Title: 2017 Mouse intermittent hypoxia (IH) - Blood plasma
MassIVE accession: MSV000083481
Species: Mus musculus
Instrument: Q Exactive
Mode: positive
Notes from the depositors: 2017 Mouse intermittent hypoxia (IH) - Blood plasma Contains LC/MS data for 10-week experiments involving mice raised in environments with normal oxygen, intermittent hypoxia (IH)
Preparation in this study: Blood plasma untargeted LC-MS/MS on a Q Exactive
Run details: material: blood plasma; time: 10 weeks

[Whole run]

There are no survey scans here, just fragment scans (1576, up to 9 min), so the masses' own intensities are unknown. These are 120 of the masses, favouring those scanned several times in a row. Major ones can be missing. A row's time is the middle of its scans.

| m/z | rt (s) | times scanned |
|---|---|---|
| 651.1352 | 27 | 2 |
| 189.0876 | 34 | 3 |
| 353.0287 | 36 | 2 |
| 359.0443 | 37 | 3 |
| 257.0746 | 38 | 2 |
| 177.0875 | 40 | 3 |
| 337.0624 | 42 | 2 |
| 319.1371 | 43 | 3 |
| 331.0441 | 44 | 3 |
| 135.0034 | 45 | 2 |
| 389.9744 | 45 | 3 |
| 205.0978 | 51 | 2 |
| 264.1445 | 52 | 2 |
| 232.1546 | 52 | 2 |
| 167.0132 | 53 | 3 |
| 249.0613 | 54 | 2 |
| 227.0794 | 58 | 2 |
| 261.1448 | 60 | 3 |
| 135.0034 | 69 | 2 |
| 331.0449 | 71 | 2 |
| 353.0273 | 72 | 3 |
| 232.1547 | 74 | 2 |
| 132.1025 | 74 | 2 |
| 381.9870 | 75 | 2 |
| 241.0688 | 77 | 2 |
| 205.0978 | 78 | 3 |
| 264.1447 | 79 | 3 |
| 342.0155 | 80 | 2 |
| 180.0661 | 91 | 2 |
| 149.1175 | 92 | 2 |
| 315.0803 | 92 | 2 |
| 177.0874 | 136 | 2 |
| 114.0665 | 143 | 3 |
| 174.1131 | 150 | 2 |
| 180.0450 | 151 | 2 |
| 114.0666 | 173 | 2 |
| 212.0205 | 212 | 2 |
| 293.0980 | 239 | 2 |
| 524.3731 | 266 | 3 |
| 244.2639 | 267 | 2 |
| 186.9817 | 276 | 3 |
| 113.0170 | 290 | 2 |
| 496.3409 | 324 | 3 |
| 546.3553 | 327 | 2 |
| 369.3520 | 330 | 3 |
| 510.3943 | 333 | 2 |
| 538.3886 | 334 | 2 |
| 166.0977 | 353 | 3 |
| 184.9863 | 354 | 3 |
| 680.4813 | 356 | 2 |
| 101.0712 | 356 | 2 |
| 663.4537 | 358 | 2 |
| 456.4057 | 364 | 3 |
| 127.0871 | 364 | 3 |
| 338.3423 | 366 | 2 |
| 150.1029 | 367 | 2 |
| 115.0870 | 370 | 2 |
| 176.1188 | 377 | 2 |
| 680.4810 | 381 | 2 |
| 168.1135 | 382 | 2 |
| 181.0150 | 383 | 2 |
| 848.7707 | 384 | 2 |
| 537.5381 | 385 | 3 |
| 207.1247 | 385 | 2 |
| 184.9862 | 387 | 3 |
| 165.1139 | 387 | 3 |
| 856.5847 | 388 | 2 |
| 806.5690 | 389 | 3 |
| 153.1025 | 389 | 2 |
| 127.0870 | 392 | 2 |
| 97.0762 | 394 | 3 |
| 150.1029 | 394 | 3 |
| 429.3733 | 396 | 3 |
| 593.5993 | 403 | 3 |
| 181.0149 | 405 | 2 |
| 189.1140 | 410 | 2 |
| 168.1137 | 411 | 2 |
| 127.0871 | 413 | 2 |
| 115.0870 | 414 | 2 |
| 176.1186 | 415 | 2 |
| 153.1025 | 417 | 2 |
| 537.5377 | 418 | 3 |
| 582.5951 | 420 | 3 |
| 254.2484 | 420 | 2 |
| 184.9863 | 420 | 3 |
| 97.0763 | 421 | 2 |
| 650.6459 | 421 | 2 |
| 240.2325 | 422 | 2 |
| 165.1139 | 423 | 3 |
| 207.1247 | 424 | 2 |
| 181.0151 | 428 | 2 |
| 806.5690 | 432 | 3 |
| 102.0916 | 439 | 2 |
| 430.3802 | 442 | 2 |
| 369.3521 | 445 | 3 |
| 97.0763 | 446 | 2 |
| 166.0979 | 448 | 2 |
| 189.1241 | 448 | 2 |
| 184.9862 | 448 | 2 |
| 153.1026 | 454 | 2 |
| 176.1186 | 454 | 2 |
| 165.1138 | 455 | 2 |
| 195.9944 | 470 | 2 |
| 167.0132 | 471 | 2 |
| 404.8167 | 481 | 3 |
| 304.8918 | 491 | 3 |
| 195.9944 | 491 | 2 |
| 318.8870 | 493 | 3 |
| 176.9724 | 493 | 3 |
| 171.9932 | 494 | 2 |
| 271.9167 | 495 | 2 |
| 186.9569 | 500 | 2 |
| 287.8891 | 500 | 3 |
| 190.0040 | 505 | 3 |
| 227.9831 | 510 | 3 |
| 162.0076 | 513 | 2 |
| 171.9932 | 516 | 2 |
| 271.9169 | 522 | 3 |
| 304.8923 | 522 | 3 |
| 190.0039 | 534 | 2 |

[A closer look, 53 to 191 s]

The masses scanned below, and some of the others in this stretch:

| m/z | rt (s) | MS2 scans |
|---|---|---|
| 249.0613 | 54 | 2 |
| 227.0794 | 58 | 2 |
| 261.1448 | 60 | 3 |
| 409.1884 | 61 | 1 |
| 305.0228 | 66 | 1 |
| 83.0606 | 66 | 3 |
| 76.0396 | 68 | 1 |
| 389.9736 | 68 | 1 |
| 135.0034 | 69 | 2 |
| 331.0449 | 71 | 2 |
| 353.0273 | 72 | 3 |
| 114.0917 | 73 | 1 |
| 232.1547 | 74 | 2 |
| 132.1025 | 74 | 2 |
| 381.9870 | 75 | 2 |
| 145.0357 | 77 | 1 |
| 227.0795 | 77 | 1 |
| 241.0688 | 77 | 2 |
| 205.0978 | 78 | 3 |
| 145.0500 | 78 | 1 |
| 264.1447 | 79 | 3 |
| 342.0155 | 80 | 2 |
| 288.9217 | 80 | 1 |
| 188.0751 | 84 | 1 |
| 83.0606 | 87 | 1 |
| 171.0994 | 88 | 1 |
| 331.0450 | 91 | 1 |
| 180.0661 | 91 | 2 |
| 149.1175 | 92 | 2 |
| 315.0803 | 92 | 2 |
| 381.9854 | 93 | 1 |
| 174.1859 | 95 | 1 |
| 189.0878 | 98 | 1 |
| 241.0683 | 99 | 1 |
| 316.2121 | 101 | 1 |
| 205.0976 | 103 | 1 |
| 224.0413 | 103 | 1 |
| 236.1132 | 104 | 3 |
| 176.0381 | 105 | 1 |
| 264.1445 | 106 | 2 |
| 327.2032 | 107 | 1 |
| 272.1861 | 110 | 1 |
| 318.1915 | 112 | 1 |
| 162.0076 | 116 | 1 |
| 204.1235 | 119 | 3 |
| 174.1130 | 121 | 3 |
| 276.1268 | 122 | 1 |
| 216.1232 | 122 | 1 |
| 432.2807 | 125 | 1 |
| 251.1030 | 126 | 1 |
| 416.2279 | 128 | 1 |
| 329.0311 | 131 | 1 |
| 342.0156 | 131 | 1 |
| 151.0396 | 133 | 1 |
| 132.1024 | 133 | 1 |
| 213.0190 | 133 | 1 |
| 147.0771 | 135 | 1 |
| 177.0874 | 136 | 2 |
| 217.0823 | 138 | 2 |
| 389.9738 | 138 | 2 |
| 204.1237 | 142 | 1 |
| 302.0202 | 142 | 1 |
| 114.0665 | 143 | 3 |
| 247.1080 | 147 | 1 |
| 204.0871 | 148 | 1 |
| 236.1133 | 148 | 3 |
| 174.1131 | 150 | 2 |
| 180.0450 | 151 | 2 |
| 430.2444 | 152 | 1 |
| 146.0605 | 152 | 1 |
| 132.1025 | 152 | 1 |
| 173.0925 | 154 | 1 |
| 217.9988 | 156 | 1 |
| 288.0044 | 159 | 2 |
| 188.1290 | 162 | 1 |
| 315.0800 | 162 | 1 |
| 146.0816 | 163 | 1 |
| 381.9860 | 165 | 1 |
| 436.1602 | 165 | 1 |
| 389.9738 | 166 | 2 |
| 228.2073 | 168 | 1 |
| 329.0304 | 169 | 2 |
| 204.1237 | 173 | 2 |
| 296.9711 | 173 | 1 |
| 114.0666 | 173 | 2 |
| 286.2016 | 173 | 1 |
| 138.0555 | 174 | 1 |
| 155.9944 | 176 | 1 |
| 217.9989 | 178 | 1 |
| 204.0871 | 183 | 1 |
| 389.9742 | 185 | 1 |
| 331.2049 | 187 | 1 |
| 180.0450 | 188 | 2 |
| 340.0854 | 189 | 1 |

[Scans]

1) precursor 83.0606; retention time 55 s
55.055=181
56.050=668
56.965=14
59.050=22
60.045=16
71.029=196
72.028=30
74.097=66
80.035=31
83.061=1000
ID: Ion C4H7N2+, likely [M+H]+ of C4H6N2; structure open.
Possible structures for C4H6N2 [M+H]+ (probability):
  0.35 Fomepizole, Cc1cn[nH]c1
  0.06 4-methylimidazole, Cc1cnc[nH]1
  0.59 none of these
Peak assignments:
  56.050 = C3H6N+ loss of HCN
  83.061 = C4H7N2+ (precursor)

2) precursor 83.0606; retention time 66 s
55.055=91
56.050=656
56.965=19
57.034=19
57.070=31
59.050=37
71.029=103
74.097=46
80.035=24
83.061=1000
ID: Ion C4H7N2+, likely [M+H]+ of C4H6N2; structure open.
Possible structures for C4H6N2 [M+H]+ (probability):
  0.35 Fomepizole, Cc1cn[nH]c1
  0.06 4-methylimidazole, Cc1cnc[nH]1
  0.59 none of these
Peak assignments:
  56.050 = C3H6N+ loss of HCN
  83.061 = C4H7N2+ (precursor)

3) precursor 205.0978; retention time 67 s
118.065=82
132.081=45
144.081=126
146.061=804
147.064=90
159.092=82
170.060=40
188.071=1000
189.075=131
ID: Level 2: Tryptophan | C11H12N2O2 | [M+H]+ | NC(Cc1c[nH]c2ccccc12)C(=O)O Could also be O=C(O)CNCc1c[nH]c2ccccc12. (Organoheterocyclic compounds > Indoles and derivatives).
Peak assignments:
  118.065 = C8H8N+ loss of C3H5NO2
  132.081 = C9H10N+ loss of C2H3NO2
  144.081 = C10H10N+ loss of CH3NO2
  146.061 = C9H8NO+ loss of C2H5NO
  159.092 = C10H11N2+ loss of CH2O2
  170.060 = C11H8NO+ loss of H2O + NH3
  188.071 = C11H10NO2+ loss of NH3

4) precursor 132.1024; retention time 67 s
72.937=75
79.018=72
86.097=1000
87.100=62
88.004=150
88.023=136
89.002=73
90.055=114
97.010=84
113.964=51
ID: Ion C6H14NO2+, likely [M+H]+ of C6H13NO2; structure open. Class: Carboxylic acids and derivatives.
Possible structures for C6H13NO2 [M+H]+ (probability):
  0.24 Leucine, CC(C)CC(N)C(=O)O
  0.08 Isoleucine, CCC(C)C(N)C(=O)O
  0.03 Norleucine, CCCCC(N)C(=O)O
  0.65 none of these
Peak assignments:
  86.097 = C5H12N+ loss of CH2O2
  90.055 = C3H8NO2+ loss of C3H6

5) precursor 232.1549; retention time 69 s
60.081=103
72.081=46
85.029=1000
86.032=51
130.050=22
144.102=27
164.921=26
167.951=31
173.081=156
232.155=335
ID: CAR 4:0, C11H21NO4, [M+H]+ (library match). Class: acylcarnitine.
Peak assignments:
  60.081 = C3H10N+
  85.029 = C4H5O2+
  144.102 = C7H14NO2+ loss of C4H8O2
  173.081 = C8H13O4+ loss of C3H9N
  232.155 = C11H22NO4+ (precursor)

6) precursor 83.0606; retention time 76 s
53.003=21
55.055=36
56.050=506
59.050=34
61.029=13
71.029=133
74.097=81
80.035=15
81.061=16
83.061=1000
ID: Ion C4H7N2+, likely [M+H]+ of C4H6N2; structure open.
Possible structures for C4H6N2 [M+H]+ (probability):
  0.35 Fomepizole, Cc1cn[nH]c1
  0.06 4-methylimidazole, Cc1cnc[nH]1
  0.59 none of these
Peak assignments:
  56.050 = C3H6N+ loss of HCN
  83.061 = C4H7N2+ (precursor)

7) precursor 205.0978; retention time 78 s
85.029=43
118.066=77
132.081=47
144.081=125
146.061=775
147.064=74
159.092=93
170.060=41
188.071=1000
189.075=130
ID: Level 2: Tryptophan | C11H12N2O2 | [M+H]+ | NC(Cc1c[nH]c2ccccc12)C(=O)O Could also be O=C(O)CNCc1c[nH]c2ccccc12. Compound class: Indoles and derivatives.
Peak assignments:
  118.066 = C8H8N+ loss of C3H5NO2
  132.081 = C9H10N+ loss of C2H3NO2
  144.081 = C10H10N+ loss of CH3NO2
  146.061 = C9H8NO+ loss of C2H5NO
  159.092 = C10H11N2+ loss of CH2O2
  170.060 = C11H8NO+ loss of H2O + NH3
  188.071 = C11H10NO2+ loss of NH3

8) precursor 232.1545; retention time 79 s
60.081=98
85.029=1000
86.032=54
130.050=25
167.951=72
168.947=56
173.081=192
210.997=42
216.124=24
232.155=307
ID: [M+H]+ of CAR 4:0, C11H21NO4; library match, given at the level the spectrum supports. Belongs to acylcarnitine.
Peak assignments:
  60.081 = C3H10N+
  85.029 = C4H5O2+
  173.081 = C8H13O4+ loss of C3H9N
  232.155 = C11H22NO4+ (precursor)

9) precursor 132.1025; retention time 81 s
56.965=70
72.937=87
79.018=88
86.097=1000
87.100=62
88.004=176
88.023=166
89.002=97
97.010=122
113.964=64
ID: Ion C6H14NO2+, likely [M+H]+ of C6H13NO2; structure open. Class: Carboxylic acids and derivatives.
Possible structures for C6H13NO2 [M+H]+ (probability):
  0.24 Leucine, CC(C)CC(N)C(=O)O
  0.08 Isoleucine, CCC(C)C(N)C(=O)O
  0.03 Norleucine, CCCCC(N)C(=O)O
  0.65 none of these
Peak assignments:
  86.097 = C5H12N+ loss of CH2O2

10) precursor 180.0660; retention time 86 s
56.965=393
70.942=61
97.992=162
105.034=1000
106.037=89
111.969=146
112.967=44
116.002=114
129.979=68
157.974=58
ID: Composition C9H10NO3+; not identified further. Class: Benzene and substituted derivatives.
Peak assignments:
  105.034 = C7H5O+ loss of C2H5NO2

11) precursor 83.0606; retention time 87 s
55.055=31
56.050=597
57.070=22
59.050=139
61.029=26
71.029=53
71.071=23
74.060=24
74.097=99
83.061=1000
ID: Ion C4H7N2+, likely [M+H]+ of C4H6N2; structure open.
Possible structures for C4H6N2 [M+H]+ (probability):
  0.35 Fomepizole, Cc1cn[nH]c1
  0.06 4-methylimidazole, Cc1cnc[nH]1
  0.59 none of these
Peak assignments:
  56.050 = C3H6N+ loss of HCN
  83.061 = C4H7N2+ (precursor)

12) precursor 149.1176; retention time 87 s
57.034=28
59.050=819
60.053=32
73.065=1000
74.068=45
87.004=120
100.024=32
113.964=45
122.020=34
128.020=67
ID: Ion C7H17O3+, likely [M+H]+ of C7H16O3; structure open. Class: Organooxygen compounds.
Possible structures for C7H16O3 [M+H]+ (probability):
  0.13 1-(1-methoxypropan-2-yloxy)propan-2-ol, COCC(C)OCC(C)O
  0.05 2-(2-methoxypropoxy)propan-1-ol, COC(C)COC(C)CO
  0.82 none of these
Peak assignments:
  59.050 = C3H7O+ loss of C4H10O2
  73.065 = C4H9O+ loss of C3H8O2

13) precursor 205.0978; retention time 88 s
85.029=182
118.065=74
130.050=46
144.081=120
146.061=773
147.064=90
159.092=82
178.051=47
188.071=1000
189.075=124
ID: Formula C11H12N2O2, ion [M+H]+. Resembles Tryptophan (NC(Cc1c[nH]c2ccccc12)C(=O)O) but not peak for peak; possibly an isomer. The isomer O=C(O)CNCc1c[nH]c2ccccc12 fits about as well. Belongs to Indoles and derivatives.
Peak assignments:
  118.065 = C8H8N+ loss of C3H5NO2
  144.081 = C10H10N+ loss of CH3NO2
  146.061 = C9H8NO+ loss of C2H5NO
  159.092 = C10H11N2+ loss of CH2O2
  188.071 = C11H10NO2+ loss of NH3

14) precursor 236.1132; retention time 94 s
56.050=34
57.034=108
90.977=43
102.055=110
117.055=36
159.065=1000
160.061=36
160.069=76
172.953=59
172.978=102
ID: C9H14O6, seen as [M+NH4]+; assigned to triacetin, CC(=O)OCC(COC(C)=O)OC(C)=O.
Possible structures for C9H14O6 [M+NH4]+ (probability):
  0.91 triacetin, CC(=O)OCC(COC(C)=O)OC(C)=O
  0.09 none of these
Peak assignments:
  57.034 = C3H5O+
  159.065 = C7H11O4+ loss of C2H7NO2

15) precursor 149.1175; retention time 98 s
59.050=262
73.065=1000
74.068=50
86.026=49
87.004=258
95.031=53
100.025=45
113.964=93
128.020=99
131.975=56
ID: Ion C7H17O3+, likely [M+H]+ of C7H16O3; structure open. Class: Organooxygen compounds.
Possible structures for C7H16O3 [M+H]+ (probability):
  0.13 1-(1-methoxypropan-2-yloxy)propan-2-ol, COCC(C)OCC(C)O
  0.05 2-(2-methoxypropoxy)propan-1-ol, COC(C)COC(C)CO
  0.82 none of these
Peak assignments:
  59.050 = C3H7O+ loss of C4H10O2
  73.065 = C4H9O+ loss of C3H8O2

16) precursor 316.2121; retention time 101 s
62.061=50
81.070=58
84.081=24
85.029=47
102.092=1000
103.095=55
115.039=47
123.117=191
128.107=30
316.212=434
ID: Ion C16H30NO5+, likely [M+H]+ of C16H29NO5; structure open. Class: Fatty Acyls.
Possible structures for C16H29NO5 [M+H]+ (probability):
  0.11 COC(=O)CCC(=O)OCCN1C(C)(C)CC(O)CC1(C)C
  0.03 CC1(C)CC(OC(=O)CCCC(=O)O)CC(C)(C)N1CCO (in silico)
  0.03 COC(=O)CCC(=O)OC1CC(C)(C)N(CCO)C(C)(C)C1 (in silico)
  0.83 none of these
Peak assignments:
  62.061 = C2H8NO+
  81.070 = C6H9+
  85.029 = C4H5O2+
  102.092 = C5H12NO+
  115.039 = C5H7O3+
  123.117 = C9H15+
  316.212 = C16H30NO5+ (precursor)

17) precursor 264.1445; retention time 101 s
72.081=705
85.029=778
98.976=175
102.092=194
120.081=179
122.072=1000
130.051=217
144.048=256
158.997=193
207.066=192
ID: Level 3: CAR 4:0;O2 | C11H21NO6 | [M+H]+.
Peak assignments:
  72.081 = C4H10N+
  85.029 = C4H5O2+
  102.092 = C5H12NO+
  120.081 = C8H10N+
  130.051 = C5H8NO3+

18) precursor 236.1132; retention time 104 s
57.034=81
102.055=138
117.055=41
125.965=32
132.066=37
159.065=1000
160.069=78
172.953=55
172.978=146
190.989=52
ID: C9H14O6, seen as [M+NH4]+; assigned to triacetin, CC(=O)OCC(COC(C)=O)OC(C)=O.
Possible structures for C9H14O6 [M+NH4]+ (probability):
  0.91 triacetin, CC(=O)OCC(COC(C)=O)OC(C)=O
  0.09 none of these
Peak assignments:
  57.034 = C3H5O+
  117.055 = C5H9O3+
  159.065 = C7H11O4+ loss of C2H7NO2

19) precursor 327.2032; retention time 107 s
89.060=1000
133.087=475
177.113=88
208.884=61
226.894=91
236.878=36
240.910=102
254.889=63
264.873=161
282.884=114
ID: C14H30O8, seen as [M+H]+; assigned to heptaethylene glycol, OCCOCCOCCOCCOCCOCCOCCO. Class: Organooxygen compounds.
Possible structures for C14H30O8 [M+H]+ (probability):
  0.91 heptaethylene glycol, OCCOCCOCCOCCOCCOCCOCCO
  0.09 none of these
Peak assignments:
  89.060 = C4H9O2+ (*CCOCCO)
  133.087 = C6H13O3+ (*CCOCCOCCO)
  177.113 = C8H17O4+ (*CCOCCOCCOCCO)

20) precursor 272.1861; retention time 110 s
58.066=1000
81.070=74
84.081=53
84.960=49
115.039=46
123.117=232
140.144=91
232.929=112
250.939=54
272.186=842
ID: Ion C14H26NO4+, likely [M+H]+ of C14H25NO4; structure open. Class: Fatty Acyls.
Possible structures for C14H25NO4 [M+H]+ (probability):
  0.25 COC(=O)CCC(=O)OC1CC(C)(C)NC(C)(C)C1
  0.23 CC1(C)CC(OC(=O)CCCC(=O)O)CC(C)(C)N1
  0.04 CC(CC(=O)OC1CC(C)(C)NC(C)(C)C1)C(=O)O
  0.48 none of these
Peak assignments:
  58.066 = C3H8N+
  81.070 = C6H9+
  84.081 = C5H10N+
  115.039 = C5H7O3+
  123.117 = C9H15+
  140.144 = C9H18N+
  272.186 = C14H26NO4+ (precursor)

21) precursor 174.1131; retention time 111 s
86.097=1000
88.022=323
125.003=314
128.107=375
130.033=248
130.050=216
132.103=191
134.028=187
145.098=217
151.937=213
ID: Ion C8H16NO3+, likely [M+H]+ of C8H15NO3; structure open. Class: Carboxylic acids and derivatives.
Possible structures for C8H15NO3 [M+H]+ (probability):
  0.18 N-acetyl-l-leucine, CC(=O)NC(CC(C)C)C(=O)O
  0.12 N-Acetyl-allo-isoleucine, CCC(C)C(NC(C)=O)C(=O)O
  0.04 N-acetyl-d-norleucine, CCCCC(NC(C)=O)C(=O)O
  0.66 none of these
Peak assignments:
  86.097 = C5H12N+ loss of C3H4O3
  128.107 = C7H14NO+ loss of CH2O2
  130.050 = C5H8NO3+ loss of C3H8
  132.103 = C6H14NO2+ loss of C2H2O

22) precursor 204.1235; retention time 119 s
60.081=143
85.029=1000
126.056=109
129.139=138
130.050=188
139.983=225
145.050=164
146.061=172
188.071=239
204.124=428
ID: Composition C9H18NO4+; not identified further.
Peak assignments:
  60.081 = C3H10N+
  85.029 = C4H5O2+
  126.056 = C6H8NO2+
  130.050 = C5H8NO3+ loss of C4H10O
  145.050 = C6H9O4+ loss of C3H9N
  204.124 = C9H18NO4+ (precursor)

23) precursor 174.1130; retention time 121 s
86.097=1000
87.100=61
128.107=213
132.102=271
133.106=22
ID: C8H15NO3, seen as [M+H]+. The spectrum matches N-acetyl-l-leucine, O=C(O)C(CC(C)C)NC(C)=O (MSI level 2). Regioisomers cannot be ruled out by MS2. Compound class: Organic acids and derivatives / Carboxylic acids and derivatives.
Peak assignments:
  86.097 = C5H12N+ loss of C3H4O3
  128.107 = C7H14NO+ loss of CH2O2
  132.102 = C6H14NO2+ loss of C2H2O

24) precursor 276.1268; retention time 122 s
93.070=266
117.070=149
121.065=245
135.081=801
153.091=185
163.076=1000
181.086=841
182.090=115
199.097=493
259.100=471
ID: Ion C12H22NO4S+, likely [M+NH4]+ of C12H18O4S; structure open.
Peak assignments:
  93.070 = C7H9+
  117.070 = C9H9+
  121.065 = C8H9O+
  135.081 = C9H11O+
  153.091 = C9H13O2+
  163.076 = C10H11O2+
  181.086 = C10H13O3+
  199.097 = C10H15O4+ loss of C2H7NS
  259.100 = C12H19O4S+ loss of NH3

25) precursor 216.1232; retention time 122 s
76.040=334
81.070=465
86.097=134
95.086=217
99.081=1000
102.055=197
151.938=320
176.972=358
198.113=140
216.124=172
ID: Composition C10H18NO4+; not identified further. Class: Carboxylic acids and derivatives.
Peak assignments:
  76.040 = C2H6NO2+
  81.070 = C6H9+
  86.097 = C5H12N+
  95.086 = C7H11+
  99.081 = C6H11O+
  102.055 = C4H8NO2+
  198.113 = C10H16NO3+ loss of H2O
  216.124 = C10H18NO4+ (precursor)

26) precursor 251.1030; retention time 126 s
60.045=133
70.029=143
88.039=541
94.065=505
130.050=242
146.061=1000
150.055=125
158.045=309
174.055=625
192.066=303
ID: Level 2: C12H14N2O4 | [M+H]+ | CC(=O)NC(CC(=O)c1ccccc1N)C(=O)O.
Peak assignments:
  60.045 = C2H6NO+
  70.029 = C3H4NO+
  88.039 = C3H6NO2+
  94.065 = C6H8N+ (*c1ccccc1N)
  130.050 = C5H8NO3+ (*CC(NC(C)=O)C(=O)O)
  146.061 = C9H8NO+
  150.055 = C8H8NO2+
  158.045 = C6H8NO4+ (*C(=O)CC(NC(C)=O)C(=O)O)
  174.055 = C10H8NO2+ loss of C2H7NO2
  192.066 = C10H10NO3+ (*C(CC(=O)c1ccccc1N)C(=O)O)

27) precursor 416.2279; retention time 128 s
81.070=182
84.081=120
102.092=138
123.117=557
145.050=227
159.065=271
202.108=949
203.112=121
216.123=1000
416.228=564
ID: Ion C20H34NO8+, likely [M+H]+ of C20H33NO8; structure open.
Peak assignments:
  81.070 = C6H9+
  84.081 = C5H10N+
  102.092 = C5H12NO+
  123.117 = C9H15+
  145.050 = C6H9O4+
  159.065 = C7H11O4+
  202.108 = C9H16NO4+
  216.123 = C10H18NO4+
  416.228 = C20H34NO8+ (precursor)

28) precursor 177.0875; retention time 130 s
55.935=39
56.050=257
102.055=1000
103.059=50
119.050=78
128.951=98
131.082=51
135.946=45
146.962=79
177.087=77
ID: Ion C6H13N2O4+, likely [M+H]+ of C6H12N2O4; structure open. Class: Carboxylic acids and derivatives.
Possible structures for C6H12N2O4 [M+H]+ (probability):
  0.45 Ethylenediaminediacetic acid, O=C(O)CNCCNCC(=O)O
  0.25 2-amino-3-(carboxymethylamino)butanoic acid, CC(NCC(=O)O)C(N)C(=O)O
  0.06 2-amino-4-(2-aminoacetyl)oxybutanoic acid, NCC(=O)OCCC(N)C(=O)O
  0.24 none of these
Peak assignments:
  56.050 = C3H6N+
  102.055 = C4H8NO2+ loss of C2H5NO2
  131.082 = C5H11N2O2+ loss of CH2O2
  177.087 = C6H13N2O4+ (precursor)

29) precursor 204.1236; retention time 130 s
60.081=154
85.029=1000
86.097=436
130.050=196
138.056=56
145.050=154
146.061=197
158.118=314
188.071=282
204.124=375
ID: Composition C9H18NO4+; not identified further.
Peak assignments:
  60.081 = C3H10N+
  85.029 = C4H5O2+
  86.097 = C5H12N+
  130.050 = C5H8NO3+ loss of C4H10O
  138.056 = C7H8NO2+
  145.050 = C6H9O4+ loss of C3H9N
  158.118 = C8H16NO2+ loss of CH2O2
  204.124 = C9H18NO4+ (precursor)

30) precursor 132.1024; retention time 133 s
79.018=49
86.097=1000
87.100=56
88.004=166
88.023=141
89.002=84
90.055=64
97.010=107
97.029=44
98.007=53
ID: Ion C6H14NO2+, likely [M+H]+ of C6H13NO2; structure open. Class: Carboxylic acids and derivatives.
Possible structures for C6H13NO2 [M+H]+ (probability):
  0.34 Leucine, CC(C)CC(N)C(=O)O
  0.08 Isoleucine, CCC(C)C(N)C(=O)O
  0.03 Norleucine, CCCCC(N)C(=O)O
  0.55 none of these
Peak assignments:
  86.097 = C5H12N+ loss of CH2O2
  90.055 = C3H8NO2+ loss of C3H6

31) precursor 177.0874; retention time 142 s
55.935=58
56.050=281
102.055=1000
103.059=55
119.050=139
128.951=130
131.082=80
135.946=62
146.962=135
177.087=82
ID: Ion C6H13N2O4+, likely [M+H]+ of C6H12N2O4; structure open. Class: Carboxylic acids and derivatives.
Possible structures for C6H12N2O4 [M+H]+ (probability):
  0.45 Ethylenediaminediacetic acid, O=C(O)CNCCNCC(=O)O
  0.25 2-amino-3-(carboxymethylamino)butanoic acid, CC(NCC(=O)O)C(N)C(=O)O
  0.06 2-amino-4-(2-aminoacetyl)oxybutanoic acid, NCC(=O)OCCC(N)C(=O)O
  0.24 none of these
Peak assignments:
  56.050 = C3H6N+
  102.055 = C4H8NO2+ loss of C2H5NO2
  131.082 = C5H11N2O2+ loss of CH2O2
  177.087 = C6H13N2O4+ (precursor)

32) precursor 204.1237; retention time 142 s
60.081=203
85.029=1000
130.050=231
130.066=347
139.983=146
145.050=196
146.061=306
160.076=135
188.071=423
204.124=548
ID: Composition C9H18NO4+; not identified further.
Peak assignments:
  60.081 = C3H10N+
  85.029 = C4H5O2+
  130.050 = C5H8NO3+ loss of C4H10O
  145.050 = C6H9O4+ loss of C3H9N
  204.124 = C9H18NO4+ (precursor)

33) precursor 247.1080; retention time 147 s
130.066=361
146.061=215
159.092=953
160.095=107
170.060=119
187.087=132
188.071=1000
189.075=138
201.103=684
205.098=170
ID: C13H14N2O3, seen as [M+H]+. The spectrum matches N-Acetyltryptophan, CC(=O)NC(Cc1c[nH]c2ccccc12)C(=O)O (MSI level 2). Class: Carboxylic acids and derivatives.
Peak assignments:
  130.066 = C9H8N+ indolylmethyl (quinolinium)
  146.061 = C9H8NO+
  159.092 = C10H11N2+ tryptophan immonium
  170.060 = C11H8NO+ loss of C2H7NO2
  187.087 = C11H11N2O+ loss of C2H4O2
  188.071 = C11H10NO2+ (*C(Cc1c[nH]c2ccccc12)C(=O)O)
  201.103 = C12H13N2O+ loss of CH2O2
  205.098 = C11H13N2O2+ loss of C2H2O

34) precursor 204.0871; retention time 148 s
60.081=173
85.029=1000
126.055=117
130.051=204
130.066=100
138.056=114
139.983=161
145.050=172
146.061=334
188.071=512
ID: Composition C8H14NO5+; not identified further.
Possible structures for C8H15NO6 [M+H-H2O]+ (probability):
  0.11 N-Acetyl-glucopyranosylamine, CC(=O)NC1OC(CO)C(O)C(O)C1O
  0.89 none of these
Peak assignments:
  60.081 = C3H10N+
  85.029 = C4H5O2+
  126.055 = C6H8NO2+ loss of C2H6O3
  130.051 = C5H8NO3+ loss of C3H6O2
  138.056 = C7H8NO2+
  145.050 = C6H9O4+ loss of C2H5NO

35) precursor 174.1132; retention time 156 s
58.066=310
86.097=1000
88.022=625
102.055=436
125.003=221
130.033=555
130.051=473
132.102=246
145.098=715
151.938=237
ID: Ion C8H16NO3+, likely [M+H]+ of C8H15NO3; structure open. Class: Carboxylic acids and derivatives.
Possible structures for C8H15NO3 [M+H]+ (probability):
  0.22 N-acetyl-l-leucine, CC(=O)NC(CC(C)C)C(=O)O
  0.12 N-Acetyl-allo-isoleucine, CCC(C)C(NC(C)=O)C(=O)O
  0.04 N-acetyl-d-norleucine, CCCCC(NC(C)=O)C(=O)O
  0.62 none of these
Peak assignments:
  58.066 = C3H8N+
  86.097 = C5H12N+ loss of C3H4O3
  102.055 = C4H8NO2+ loss of C4H8O
  130.051 = C5H8NO3+ loss of C3H8
  132.102 = C6H14NO2+ loss of C2H2O

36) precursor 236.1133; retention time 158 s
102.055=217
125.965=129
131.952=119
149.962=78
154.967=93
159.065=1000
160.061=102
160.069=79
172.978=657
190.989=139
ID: Composition C9H18NO6+; not identified further.
Peak assignments:
  159.065 = C7H11O4+ loss of C2H7NO2
  160.061 = C6H10NO4+ loss of C3H8O2

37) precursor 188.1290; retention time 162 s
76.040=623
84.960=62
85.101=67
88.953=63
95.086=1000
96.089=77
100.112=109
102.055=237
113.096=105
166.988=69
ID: Ion C9H18NO3+, likely [M+H]+ of C9H17NO3; structure open. Class: Carboxylic acids and derivatives.
Possible structures for C9H17NO3 [M+H]+ (probability):
  0.46 N-Heptanoylglycine, CCCCCCC(=O)NCC(=O)O
  0.14 4-methylhexanoylglycine, CCC(C)CCC(=O)NCC(=O)O
  0.04 CC(C)CCCC(=O)NCC(=O)O (in silico)
  0.36 none of these
Peak assignments:
  76.040 = C2H6NO2+
  85.101 = C6H13+
  95.086 = C7H11+ loss of C2H7NO3
  100.112 = C6H14N+ loss of C3H4O3
  102.055 = C4H8NO2+ loss of C5H10O
  113.096 = C7H13O+ loss of C2H5NO2

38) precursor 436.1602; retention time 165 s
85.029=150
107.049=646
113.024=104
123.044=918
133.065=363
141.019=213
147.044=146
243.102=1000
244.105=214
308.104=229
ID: Ion C21H26NO9+, likely [M+NH4]+ of C21H22O9; structure open. Class: Isoflavonoids.
Possible structures for C21H22O9 [M+NH4]+ (probability):
  0.27 Equol 7-O-glucuronide, O=C(O)C1OC(Oc2ccc3c(c2)OCC(c2ccc(O)cc2)C3)C(O)C(O)C1O
  0.09 Equol 4'-O-glucuronide, O=C(O)C1OC(Oc2ccc(C3COc4cc(O)ccc4C3)cc2)C(O)C(O)C1O
  0.64 none of these
Peak assignments:
  85.029 = C4H5O2+
  107.049 = C7H7O+
  113.024 = C5H5O3+
  123.044 = C7H7O2+
  133.065 = C9H9O+
  141.019 = C6H5O4+
  147.044 = C9H7O2+
  243.102 = C15H15O3+
  308.104 = C19H16O4+•

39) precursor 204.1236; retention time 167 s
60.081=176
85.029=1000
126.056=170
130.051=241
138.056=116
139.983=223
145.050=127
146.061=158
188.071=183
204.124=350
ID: Composition C9H18NO4+; not identified further.
Peak assignments:
  60.081 = C3H10N+
  85.029 = C4H5O2+
  126.056 = C6H8NO2+
  130.051 = C5H8NO3+ loss of C4H10O
  138.056 = C7H8NO2+
  145.050 = C6H9O4+ loss of C3H9N
  204.124 = C9H18NO4+ (precursor)

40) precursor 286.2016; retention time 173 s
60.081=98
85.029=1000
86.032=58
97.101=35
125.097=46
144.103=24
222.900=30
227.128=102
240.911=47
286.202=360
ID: Composition C15H28NO4+; not identified further. Class: Fatty Acyls.
Peak assignments:
  60.081 = C3H10N+
  85.029 = C4H5O2+
  125.097 = C8H13O+
  227.128 = C12H19O4+ loss of C3H9N
  286.202 = C15H28NO4+ (precursor)

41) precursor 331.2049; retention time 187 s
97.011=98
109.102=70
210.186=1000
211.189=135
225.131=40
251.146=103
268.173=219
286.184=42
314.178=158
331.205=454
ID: Composition C16H31N2O3S+; not identified further. Class: Carboxylic acids and derivatives.
Peak assignments:
  97.011 = C5H5S+
  109.102 = C8H13+
  210.186 = C13H24NO+
  251.146 = C15H23OS+
  268.173 = C15H26NOS+ loss of CH5NO2
  286.184 = C15H28NO2S+ loss of CH3NO
  314.178 = C16H28NO3S+ loss of NH3
  331.205 = C16H31N2O3S+ (precursor)

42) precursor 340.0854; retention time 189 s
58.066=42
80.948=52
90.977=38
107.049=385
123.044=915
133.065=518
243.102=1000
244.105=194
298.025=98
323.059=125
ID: Ion C15H18NO6S+, likely [M+NH4]+ of C15H14O6S; structure open.
Possible structures for C15H14O6S [M+NH4]+ (probability):
  0.24 O=S(=O)(O)Oc1ccc(C2COc3cc(O)ccc3C2)cc1
  0.03 O=S(=O)(O)Oc1cccc(C2COc3cc(O)ccc3C2)c1 (in silico)
  0.03 O=S(=O)(O)Oc1ccc2c(c1)OCC(c1ccc(O)cc1)C2 (in silico)
  0.70 none of these
Peak assignments:
  107.049 = C7H7O+
  123.044 = C7H7O2+
  133.065 = C9H9O+
  243.102 = C15H15O3+ loss of H3NO3S
  323.059 = C15H15O6S+ loss of NH3

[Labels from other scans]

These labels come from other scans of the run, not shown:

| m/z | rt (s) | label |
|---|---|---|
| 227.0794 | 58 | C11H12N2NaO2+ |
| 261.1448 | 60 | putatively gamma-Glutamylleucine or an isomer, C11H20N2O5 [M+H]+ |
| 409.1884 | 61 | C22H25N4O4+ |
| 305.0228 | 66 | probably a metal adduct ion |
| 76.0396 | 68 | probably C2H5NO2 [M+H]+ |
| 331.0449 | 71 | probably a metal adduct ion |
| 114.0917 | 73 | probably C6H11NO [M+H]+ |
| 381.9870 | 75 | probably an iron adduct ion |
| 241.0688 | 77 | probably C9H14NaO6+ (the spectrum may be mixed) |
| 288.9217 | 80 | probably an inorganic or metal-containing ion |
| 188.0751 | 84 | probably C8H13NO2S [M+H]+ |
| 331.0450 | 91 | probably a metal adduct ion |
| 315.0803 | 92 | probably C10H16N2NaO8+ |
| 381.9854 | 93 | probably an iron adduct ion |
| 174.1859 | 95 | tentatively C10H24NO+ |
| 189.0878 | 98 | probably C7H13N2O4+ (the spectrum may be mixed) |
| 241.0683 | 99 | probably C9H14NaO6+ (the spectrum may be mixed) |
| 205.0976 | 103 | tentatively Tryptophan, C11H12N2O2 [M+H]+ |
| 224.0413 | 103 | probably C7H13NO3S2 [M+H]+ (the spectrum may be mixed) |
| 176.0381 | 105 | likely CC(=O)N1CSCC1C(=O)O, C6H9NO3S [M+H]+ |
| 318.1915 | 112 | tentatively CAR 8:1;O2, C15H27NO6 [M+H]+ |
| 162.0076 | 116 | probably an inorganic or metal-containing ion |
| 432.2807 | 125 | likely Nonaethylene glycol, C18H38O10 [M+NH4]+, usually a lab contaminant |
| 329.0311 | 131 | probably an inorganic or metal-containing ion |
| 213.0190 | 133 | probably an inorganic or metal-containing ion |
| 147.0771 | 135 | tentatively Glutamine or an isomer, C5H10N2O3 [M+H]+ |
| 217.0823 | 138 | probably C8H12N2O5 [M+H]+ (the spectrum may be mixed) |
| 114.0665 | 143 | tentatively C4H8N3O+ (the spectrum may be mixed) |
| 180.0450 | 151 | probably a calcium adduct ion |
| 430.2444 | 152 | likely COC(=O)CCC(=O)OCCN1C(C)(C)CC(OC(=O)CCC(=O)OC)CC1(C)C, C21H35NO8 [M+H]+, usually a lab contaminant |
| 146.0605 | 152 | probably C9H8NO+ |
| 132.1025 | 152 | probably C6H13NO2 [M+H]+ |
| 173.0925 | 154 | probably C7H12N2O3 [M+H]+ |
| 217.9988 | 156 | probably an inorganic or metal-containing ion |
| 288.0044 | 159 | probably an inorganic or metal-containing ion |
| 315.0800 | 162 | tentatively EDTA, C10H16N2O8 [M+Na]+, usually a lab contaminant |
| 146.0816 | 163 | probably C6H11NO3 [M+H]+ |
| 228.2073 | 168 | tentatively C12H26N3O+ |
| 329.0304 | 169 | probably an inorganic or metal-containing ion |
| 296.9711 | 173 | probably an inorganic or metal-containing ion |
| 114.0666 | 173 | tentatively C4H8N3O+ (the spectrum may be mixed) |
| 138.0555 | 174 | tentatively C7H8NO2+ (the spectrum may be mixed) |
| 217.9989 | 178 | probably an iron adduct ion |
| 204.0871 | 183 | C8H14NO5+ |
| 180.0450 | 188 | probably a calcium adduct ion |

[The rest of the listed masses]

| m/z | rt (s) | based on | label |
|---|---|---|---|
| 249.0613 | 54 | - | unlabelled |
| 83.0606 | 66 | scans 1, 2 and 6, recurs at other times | probably C4H6N2 [M+H]+ (perhaps background, or a peak's tail) |
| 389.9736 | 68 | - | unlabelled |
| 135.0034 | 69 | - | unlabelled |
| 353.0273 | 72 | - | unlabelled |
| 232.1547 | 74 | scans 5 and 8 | putatively CAR 4:0, C11H21NO4 [M+H]+ |
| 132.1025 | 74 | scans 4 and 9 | probably C6H13NO2 [M+H]+ |
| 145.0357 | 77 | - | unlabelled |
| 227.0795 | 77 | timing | probably [M+Na]+ of the molecule that gives 205.0978 (putatively Tryptophan or an isomer) |
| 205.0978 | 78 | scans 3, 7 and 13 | putatively Tryptophan or an isomer, C11H12N2O2 [M+H]+ |
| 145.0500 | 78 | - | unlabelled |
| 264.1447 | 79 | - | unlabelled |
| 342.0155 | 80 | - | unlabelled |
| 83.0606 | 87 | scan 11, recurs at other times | probably C4H6N2 [M+H]+ (perhaps background, or a peak's tail) |
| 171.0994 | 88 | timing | probably [M+Na]+ of the molecule that gives 149.1175 (C7H16O3) |
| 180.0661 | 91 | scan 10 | C9H10NO3+ |
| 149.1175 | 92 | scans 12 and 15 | probably C7H16O3 [M+H]+ |
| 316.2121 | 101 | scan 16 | probably C16H29NO5 [M+H]+ |
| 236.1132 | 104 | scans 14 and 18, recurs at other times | triacetin, C9H14O6 [M+NH4]+ (perhaps background, or a peak's tail) |
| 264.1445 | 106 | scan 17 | CAR 4:0;O2, C11H21NO6 [M+H]+ |
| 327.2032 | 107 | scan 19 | heptaethylene glycol, C14H30O8 [M+H]+, usually a lab contaminant |
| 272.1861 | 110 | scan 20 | probably C14H25NO4 [M+H]+ |
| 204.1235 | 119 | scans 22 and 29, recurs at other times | C9H18NO4+ (perhaps background, or a peak's tail) |
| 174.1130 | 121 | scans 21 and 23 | putatively N-acetyl-l-leucine or an isomer, C8H15NO3 [M+H]+ |
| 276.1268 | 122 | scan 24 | probably C12H18O4S [M+NH4]+ |
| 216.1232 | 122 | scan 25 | C10H18NO4+ |
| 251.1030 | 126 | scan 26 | putatively CC(=O)NC(CC(=O)c1ccccc1N)C(=O)O, C12H14N2O4 [M+H]+ |
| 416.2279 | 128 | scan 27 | probably C20H33NO8 [M+H]+ |
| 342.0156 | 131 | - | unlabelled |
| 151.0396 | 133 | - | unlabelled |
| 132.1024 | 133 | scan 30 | probably C6H13NO2 [M+H]+ |
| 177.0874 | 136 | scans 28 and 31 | probably C6H12N2O4 [M+H]+ |
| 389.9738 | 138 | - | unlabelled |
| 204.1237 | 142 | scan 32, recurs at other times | C9H18NO4+ (perhaps background, or a peak's tail) |
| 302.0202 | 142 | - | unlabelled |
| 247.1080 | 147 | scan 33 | putatively N-Acetyltryptophan, C13H14N2O3 [M+H]+ |
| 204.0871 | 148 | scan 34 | C8H14NO5+ |
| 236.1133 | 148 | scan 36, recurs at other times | C9H18NO6+ (perhaps background, or a peak's tail) |
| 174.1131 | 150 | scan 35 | probably C8H15NO3 [M+H]+ |
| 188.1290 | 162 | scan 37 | probably C9H17NO3 [M+H]+ |
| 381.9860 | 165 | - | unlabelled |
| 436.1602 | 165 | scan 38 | probably C21H22O9 [M+NH4]+ |
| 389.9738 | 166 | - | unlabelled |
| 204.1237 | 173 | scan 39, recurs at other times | C9H18NO4+ (perhaps background, or a peak's tail) |
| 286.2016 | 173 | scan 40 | C15H28NO4+ |
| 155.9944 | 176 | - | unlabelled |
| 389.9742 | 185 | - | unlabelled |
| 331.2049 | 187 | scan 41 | C16H31N2O3S+ |
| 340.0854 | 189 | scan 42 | probably C15H14O6S [M+NH4]+ |

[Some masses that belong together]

- At 78 s, 2 masses probably come from one molecule, putatively Tryptophan or an isomer (C11H12N2O2): 205.0978 [M+H]+ and 227.0795 [M+Na]+.
- At 92 s, 2 masses probably come from one molecule, C7H16O3: 149.1175 [M+H]+ and 171.0994 [M+Na]+.